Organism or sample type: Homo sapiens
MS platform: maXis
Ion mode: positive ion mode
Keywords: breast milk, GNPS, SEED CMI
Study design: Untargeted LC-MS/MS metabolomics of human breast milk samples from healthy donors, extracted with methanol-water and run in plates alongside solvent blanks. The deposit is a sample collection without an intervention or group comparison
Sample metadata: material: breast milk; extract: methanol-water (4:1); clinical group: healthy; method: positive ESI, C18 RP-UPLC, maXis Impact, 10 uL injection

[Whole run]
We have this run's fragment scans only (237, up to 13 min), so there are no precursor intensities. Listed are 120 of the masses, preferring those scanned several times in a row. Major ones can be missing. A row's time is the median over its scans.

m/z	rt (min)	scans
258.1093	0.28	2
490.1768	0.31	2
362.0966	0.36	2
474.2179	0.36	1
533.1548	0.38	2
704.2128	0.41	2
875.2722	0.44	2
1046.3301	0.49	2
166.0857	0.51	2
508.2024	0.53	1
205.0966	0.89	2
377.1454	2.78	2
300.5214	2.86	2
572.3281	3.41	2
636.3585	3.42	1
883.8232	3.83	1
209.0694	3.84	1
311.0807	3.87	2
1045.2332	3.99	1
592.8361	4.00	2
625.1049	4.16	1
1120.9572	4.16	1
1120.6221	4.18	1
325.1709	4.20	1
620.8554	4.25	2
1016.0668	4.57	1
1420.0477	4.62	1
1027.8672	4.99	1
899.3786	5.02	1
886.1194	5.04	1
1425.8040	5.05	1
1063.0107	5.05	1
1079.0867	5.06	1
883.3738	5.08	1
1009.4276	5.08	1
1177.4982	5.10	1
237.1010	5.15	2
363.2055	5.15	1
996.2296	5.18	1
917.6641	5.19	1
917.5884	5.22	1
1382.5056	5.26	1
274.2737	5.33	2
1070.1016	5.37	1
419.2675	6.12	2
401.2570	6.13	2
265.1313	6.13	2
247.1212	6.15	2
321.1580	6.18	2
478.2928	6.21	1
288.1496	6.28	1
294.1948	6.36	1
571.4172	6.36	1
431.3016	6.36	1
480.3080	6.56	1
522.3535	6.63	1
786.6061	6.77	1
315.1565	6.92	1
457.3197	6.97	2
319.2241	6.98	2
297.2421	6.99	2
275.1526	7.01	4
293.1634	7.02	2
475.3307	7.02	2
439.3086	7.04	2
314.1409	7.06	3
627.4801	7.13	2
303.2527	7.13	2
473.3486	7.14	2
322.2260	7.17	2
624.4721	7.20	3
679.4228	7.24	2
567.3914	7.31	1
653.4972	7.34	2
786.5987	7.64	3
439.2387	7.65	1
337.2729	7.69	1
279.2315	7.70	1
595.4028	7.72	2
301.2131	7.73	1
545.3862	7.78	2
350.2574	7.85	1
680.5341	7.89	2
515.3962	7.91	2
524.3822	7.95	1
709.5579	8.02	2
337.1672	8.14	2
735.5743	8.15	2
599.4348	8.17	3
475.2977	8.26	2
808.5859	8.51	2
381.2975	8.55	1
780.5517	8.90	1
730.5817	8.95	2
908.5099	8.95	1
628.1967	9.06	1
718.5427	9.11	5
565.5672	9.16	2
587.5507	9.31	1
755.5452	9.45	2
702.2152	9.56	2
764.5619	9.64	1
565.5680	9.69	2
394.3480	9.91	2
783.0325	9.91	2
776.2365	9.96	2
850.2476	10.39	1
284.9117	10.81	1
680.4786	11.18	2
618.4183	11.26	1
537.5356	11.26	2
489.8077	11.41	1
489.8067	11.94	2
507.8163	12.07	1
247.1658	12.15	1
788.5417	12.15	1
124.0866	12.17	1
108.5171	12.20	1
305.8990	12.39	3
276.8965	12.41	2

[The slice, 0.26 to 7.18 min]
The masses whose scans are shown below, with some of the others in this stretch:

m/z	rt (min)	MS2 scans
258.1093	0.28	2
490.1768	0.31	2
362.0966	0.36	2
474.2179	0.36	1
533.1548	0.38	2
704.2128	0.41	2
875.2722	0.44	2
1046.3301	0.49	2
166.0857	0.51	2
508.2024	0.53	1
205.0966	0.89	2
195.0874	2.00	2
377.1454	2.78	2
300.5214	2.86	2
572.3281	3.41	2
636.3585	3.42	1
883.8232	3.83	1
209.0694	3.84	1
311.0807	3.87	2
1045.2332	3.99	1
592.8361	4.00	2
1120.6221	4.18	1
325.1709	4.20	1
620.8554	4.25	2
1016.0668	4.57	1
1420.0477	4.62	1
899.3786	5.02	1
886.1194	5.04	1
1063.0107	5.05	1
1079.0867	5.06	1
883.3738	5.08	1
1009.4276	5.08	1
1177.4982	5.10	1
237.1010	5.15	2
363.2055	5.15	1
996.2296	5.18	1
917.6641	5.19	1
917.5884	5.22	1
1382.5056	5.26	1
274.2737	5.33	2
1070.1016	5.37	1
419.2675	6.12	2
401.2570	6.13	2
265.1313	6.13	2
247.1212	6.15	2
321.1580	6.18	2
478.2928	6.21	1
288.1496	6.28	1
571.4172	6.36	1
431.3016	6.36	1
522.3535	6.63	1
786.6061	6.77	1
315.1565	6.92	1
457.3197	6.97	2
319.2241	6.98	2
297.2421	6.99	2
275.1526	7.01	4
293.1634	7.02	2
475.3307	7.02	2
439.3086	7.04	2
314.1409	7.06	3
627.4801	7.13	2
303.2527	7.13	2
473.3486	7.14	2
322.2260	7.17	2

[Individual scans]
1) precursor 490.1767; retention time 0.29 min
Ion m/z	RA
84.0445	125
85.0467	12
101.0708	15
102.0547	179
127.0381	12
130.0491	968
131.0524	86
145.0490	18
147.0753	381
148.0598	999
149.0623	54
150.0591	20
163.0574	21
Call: Reads as magnesium adduct ion (MgC17H30N4O11+).

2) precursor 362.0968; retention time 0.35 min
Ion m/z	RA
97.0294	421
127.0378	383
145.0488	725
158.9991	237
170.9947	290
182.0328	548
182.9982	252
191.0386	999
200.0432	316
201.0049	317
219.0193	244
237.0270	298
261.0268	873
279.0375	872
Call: Losses from the precursor: C6H10O5 to 200.0432, C6H12O6 to 182.0328. Formula: undetermined. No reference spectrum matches.

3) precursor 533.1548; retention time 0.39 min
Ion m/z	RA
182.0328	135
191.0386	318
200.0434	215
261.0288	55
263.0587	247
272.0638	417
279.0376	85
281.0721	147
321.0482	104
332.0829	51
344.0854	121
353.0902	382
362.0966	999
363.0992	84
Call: Losses from the precursor: C6H12O6 to 353.0902. Candidate ion formulas, none certain: C20H29N4O11S+ 0.14. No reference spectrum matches.

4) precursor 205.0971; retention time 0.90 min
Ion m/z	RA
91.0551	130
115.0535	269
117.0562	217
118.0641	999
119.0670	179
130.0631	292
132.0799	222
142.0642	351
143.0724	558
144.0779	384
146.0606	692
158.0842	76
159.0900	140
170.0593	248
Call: C11H13N2O2+; most likely C11H12N2O2 as [M+H]+. No structure assigned. A better scan would help confirm this.
Assigned peaks: 91.0551: C7H7+; 115.0535: C9H7+ (loss of C2H6N2O2); 132.0799: C9H10N+ (loss of C2H3NO2); 142.0642: C10H8N+ (loss of CH5NO2); 143.0724: C10H9N+•; 146.0606: C9H8NO+ (loss of C2H5NO); 170.0593: C11H8NO+ (loss of H2O + NH3)

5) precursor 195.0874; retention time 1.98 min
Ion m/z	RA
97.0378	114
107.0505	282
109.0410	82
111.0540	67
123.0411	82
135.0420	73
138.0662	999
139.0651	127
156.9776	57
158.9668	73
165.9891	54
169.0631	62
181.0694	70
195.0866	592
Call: C8H11N4O2+; most likely C8H10N4O2 as [M+H]+. No structure assigned.
Assigned peaks: 138.0662: C6H8N3O+ (loss of C2H3NO); 195.0866: C8H11N4O2+ (precursor)
Ranked candidates for C8H10N4O2 [M+H]+: 13% Isocaffeine, Cn1c(=O)c2ncn(C)c2n(C)c1=O; 87% not listed

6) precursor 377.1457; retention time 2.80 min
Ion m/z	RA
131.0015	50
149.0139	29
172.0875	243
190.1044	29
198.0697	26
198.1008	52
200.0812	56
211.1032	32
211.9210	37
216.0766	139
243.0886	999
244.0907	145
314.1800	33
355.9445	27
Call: Likely Riboflavin, Cc1cc2nc3c(=O)[nH]c(=O)nc-3n(CC(O)C(O)C(O)CO)c2cc1C or a close isomer (C17H20N4O6, [M+H]+). A better scan would help confirm this.
Assigned peaks: 172.0875: C10H10N3+; 200.0812: C11H10N3O+; 216.0766: C11H10N3O2+
Ranked candidates for C17H20N4O6 [M+H]+: 30% Riboflavin, Cc1cc2nc3c(=O)[nH]c(=O)nc-3n(CC(O)C(O)C(O)CO)c2cc1C; 4% Cc1ccc2c(nc3c(=O)[nH]c(=O)nc-3n2CC(O)C(O)C(O)CO)c1C; 66% not listed

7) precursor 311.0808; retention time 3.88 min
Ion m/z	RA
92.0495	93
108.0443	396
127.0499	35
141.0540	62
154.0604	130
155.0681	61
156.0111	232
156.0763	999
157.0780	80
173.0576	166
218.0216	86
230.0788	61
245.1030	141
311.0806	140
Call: [M+H]+ of C12H14N4O4S, probably Sulfadimethoxine, COc1cc(NS(=O)(=O)c2ccc(N)cc2)nc(OC)n1.
Assigned peaks: 92.0495: C6H6N+; 108.0443: C6H6NO+; 141.0540: C7H9O3+; 154.0604: C6H8N3O2+; 156.0111: C6H6NO2S+; 156.0763: C6H10N3O2+; 173.0576: C9H7N3O+•; 245.1030: C12H13N4O2+ (loss of H2O2S); 311.0806: C12H15N4O4S+ (precursor)
Ranked candidates for C12H14N4O4S [M+H]+: 78% Sulfadimethoxine, COc1cc(NS(=O)(=O)c2ccc(N)cc2)nc(OC)n1; 9% sulphamoprine, COc1cc(OC)nc(NS(=O)(=O)c2ccc(N)cc2)n1; 5% Sulfadoxine, COc1ncnc(NS(=O)(=O)c2ccc(N)cc2)c1OC; 8% not listed

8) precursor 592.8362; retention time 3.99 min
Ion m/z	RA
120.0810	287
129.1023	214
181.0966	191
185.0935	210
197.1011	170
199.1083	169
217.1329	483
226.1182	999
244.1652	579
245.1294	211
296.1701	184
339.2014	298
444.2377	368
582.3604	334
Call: Fragments with one fitting formula: 129.1023 C6H13N2O+, 120.0810 C8H10N+. Possible markers: 120.0810 (phenylalanine immonium). Formula: undetermined. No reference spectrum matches.

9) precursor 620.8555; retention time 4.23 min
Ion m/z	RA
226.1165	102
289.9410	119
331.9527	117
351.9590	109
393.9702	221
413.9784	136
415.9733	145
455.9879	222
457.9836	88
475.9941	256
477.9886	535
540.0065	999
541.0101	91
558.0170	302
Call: Likely inorganic or metal-containing ion.

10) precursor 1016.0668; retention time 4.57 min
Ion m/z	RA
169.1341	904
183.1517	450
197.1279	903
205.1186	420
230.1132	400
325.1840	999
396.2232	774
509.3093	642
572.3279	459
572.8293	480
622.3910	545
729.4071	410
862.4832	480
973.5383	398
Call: Fragments with one fitting formula: 169.1341 C9H17N2O+. Formula: undetermined. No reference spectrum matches.

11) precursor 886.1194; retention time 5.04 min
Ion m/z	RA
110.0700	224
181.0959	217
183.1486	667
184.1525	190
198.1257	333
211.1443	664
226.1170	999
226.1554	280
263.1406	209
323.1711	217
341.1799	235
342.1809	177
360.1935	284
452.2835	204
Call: Formula: undetermined. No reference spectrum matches.

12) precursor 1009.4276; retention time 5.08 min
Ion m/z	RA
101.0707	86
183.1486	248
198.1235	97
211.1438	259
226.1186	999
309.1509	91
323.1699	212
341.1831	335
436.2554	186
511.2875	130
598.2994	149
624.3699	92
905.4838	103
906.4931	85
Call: Fragments with one fitting formula: 101.0707 C4H9N2O+. Formula: undetermined. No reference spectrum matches.

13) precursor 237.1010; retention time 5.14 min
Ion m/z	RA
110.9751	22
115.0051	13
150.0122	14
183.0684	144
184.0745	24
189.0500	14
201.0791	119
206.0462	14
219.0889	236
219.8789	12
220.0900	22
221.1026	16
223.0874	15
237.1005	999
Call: Losses from the precursor: 2 H2O to 201.0791, 3 H2O to 183.0684. Formula: undetermined. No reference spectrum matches.

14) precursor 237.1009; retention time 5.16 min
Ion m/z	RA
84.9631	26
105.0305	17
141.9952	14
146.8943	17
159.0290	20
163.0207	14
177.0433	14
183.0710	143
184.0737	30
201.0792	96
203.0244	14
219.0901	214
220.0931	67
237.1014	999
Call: Tentative composition C15H13N2O+. A better scan would help confirm this.

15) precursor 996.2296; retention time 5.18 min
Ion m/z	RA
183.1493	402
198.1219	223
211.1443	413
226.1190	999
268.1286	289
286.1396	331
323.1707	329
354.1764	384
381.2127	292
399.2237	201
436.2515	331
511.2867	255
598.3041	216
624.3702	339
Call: Formula: undetermined. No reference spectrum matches.

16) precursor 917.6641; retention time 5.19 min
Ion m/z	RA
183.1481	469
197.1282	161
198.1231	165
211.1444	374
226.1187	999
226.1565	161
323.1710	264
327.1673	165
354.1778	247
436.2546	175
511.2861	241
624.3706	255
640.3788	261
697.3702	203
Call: Formula: undetermined. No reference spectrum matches.

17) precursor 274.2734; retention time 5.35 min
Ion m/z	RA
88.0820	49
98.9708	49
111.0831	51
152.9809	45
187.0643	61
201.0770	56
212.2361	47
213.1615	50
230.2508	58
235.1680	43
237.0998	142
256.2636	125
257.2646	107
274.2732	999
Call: Tentative composition C16H36NO2+.

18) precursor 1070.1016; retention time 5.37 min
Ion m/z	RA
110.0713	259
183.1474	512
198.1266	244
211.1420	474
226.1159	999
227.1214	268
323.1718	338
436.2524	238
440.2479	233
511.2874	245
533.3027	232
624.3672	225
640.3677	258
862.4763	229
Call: Fragments with one fitting formula: 110.0713 C5H8N3+. Possible markers: 110.0713 (histidine immonium). Formula: undetermined. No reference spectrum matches.

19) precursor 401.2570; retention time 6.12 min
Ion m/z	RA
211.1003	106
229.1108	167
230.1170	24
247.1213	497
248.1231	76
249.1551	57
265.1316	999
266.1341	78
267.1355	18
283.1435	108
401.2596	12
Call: Candidate ion formulas, none certain: C19H37N4O3S+ 0.13. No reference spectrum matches.

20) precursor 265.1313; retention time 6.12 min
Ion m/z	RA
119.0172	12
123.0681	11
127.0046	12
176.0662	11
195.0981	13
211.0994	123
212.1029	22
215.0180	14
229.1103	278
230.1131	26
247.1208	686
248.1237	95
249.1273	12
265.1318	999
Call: Losses from the precursor: H2O to 247.1208, 2 H2O to 229.1103, 3 H2O to 211.0994. Candidate ion formulas, none certain: C10H22N2O4P+ 0.32. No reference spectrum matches.

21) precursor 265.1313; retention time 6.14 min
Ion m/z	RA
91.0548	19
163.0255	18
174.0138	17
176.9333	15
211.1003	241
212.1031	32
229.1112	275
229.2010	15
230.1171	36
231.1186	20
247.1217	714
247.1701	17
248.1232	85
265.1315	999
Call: Losses from the precursor: H2O to 247.1217, 2 H2O to 229.1112, 3 H2O to 211.1003. Candidate ion formulas, none certain: C10H22N2O4P+ 0.25; C11H22ClN2O3+ 0.09. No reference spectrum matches.

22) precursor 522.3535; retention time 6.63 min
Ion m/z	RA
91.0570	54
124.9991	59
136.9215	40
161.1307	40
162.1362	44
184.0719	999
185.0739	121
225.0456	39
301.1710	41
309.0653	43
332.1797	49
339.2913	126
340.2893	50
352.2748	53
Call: Tentative composition C26H53NO7P+.

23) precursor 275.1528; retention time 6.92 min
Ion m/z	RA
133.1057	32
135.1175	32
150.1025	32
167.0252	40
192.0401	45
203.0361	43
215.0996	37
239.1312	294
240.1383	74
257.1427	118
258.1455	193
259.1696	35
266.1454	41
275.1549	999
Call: Losses from the precursor: H2O to 257.1427, 2 H2O to 239.1312. Fragments with one fitting formula: 135.1175 C10H15+. Formula: undetermined. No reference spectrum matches.

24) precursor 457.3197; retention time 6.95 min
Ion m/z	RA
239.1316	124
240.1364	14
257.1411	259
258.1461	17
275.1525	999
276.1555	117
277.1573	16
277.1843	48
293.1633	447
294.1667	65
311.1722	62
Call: Candidate ion formulas, none certain: C24H46N2O4P+ 0.19. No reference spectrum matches.

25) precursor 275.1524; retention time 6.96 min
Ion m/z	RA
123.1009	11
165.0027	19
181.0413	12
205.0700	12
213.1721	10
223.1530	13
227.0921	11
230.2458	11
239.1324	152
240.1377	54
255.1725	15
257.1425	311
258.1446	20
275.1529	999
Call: Losses from the precursor: H2O to 257.1425, 2 H2O to 239.1324. Formula: undetermined. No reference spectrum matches.

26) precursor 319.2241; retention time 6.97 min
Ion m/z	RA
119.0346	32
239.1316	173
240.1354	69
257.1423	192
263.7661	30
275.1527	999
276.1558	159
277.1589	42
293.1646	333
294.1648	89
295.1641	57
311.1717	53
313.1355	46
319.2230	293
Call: Composition C18H32NaO3+; not identified further. This ion alone may not settle the call. Much of the strong signal is not assigned to this ion.

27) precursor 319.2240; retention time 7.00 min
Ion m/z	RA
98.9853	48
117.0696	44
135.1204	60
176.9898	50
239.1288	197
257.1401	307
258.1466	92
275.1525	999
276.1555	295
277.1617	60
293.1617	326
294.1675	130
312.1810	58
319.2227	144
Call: Tentative composition C18H32NaO3+. This ion alone may not settle the call. Much of the strong signal is not assigned to this ion.

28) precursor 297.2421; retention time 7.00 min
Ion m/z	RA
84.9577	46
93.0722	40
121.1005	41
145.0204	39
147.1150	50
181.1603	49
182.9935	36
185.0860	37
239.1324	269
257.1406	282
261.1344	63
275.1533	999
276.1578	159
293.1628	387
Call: Composition C18H33O3+; not identified further. A better scan would help confirm this. Much of the strong signal is not assigned to this ion.

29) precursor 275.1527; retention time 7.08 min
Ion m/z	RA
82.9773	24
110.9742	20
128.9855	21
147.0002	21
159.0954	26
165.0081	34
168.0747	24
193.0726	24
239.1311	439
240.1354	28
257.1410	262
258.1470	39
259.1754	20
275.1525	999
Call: Losses from the precursor: H2O to 257.1410, 2 H2O to 239.1311. Formula: undetermined. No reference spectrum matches.

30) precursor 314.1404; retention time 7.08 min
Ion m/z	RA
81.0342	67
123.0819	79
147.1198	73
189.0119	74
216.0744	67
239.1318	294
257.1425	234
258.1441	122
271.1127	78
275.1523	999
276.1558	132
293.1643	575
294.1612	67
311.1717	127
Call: Tentative composition C18H20NO4+. A better scan would help confirm this. Much of the strong signal is not assigned to this ion.

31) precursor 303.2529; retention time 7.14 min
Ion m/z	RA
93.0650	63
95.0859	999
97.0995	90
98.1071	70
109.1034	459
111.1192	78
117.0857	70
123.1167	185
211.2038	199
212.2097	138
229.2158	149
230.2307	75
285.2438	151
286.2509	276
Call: A weak lead: MG 14:0, C17H34O4, [M+H]+. A better scan would help confirm this.
Assigned peaks: 95.0859: C7H11+; 123.1167: C9H15+; 229.2158: C14H29O2+ (loss of C3H6O2); 285.2438: C17H33O3+ (loss of H2O)

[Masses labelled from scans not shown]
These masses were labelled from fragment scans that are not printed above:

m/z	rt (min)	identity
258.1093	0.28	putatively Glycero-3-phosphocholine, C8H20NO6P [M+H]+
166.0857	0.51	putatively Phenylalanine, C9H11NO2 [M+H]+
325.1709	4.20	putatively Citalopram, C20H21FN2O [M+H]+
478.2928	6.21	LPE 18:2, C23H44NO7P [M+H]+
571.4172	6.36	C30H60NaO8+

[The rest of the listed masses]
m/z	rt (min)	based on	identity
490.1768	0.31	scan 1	probably a magnesium adduct ion
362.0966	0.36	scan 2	not assigned
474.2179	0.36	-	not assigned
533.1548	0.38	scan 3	not assigned
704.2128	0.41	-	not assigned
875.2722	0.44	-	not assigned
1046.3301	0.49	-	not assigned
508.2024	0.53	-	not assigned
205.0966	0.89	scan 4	probably C11H12N2O2 [M+H]+
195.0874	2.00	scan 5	probably C8H10N4O2 [M+H]+
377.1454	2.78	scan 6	likely Riboflavin or an isomer, C17H20N4O6 [M+H]+
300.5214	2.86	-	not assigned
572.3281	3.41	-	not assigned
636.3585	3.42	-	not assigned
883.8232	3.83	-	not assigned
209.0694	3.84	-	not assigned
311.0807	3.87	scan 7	likely Sulfadimethoxine, C12H14N4O4S [M+H]+, often an added standard
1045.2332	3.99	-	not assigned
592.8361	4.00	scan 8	not assigned
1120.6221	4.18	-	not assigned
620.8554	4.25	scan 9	probably an inorganic or metal-containing ion
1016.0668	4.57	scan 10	not assigned
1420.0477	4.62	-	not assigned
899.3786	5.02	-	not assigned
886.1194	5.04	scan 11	not assigned
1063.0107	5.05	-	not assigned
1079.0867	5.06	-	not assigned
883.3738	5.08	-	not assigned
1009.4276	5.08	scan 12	not assigned
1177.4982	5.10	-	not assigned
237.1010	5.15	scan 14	tentatively C15H13N2O+
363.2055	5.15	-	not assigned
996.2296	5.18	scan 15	not assigned
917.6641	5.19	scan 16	not assigned
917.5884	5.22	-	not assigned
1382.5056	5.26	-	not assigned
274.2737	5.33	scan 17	tentatively C16H36NO2+
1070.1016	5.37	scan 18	not assigned
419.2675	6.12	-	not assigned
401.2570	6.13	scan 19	not assigned
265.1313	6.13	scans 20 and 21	not assigned
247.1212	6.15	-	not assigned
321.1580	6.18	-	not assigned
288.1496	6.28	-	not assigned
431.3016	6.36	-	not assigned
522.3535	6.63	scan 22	tentatively C26H53NO7P+
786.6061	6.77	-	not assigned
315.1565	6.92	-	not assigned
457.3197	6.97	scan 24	not assigned
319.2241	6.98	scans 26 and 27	probably C18H32NaO3+ (the spectrum may be mixed)
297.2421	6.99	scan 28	probably C18H33O3+ (the spectrum may be mixed)
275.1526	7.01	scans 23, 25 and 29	not assigned
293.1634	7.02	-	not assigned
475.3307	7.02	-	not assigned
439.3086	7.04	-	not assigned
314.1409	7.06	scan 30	tentatively C18H20NO4+ (the spectrum may be mixed)
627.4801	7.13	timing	probably [2M+Na]+ of the molecule that gives 303.2527 (tentatively MG 14:0)
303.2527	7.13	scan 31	tentatively MG 14:0, C17H34O4 [M+H]+
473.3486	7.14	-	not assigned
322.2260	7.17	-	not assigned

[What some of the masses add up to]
- At 7.13 min, 2 masses probably come from one molecule, tentatively MG 14:0 (C17H34O4): 303.2527 [M+H]+ and 627.4801 [2M+Na]+.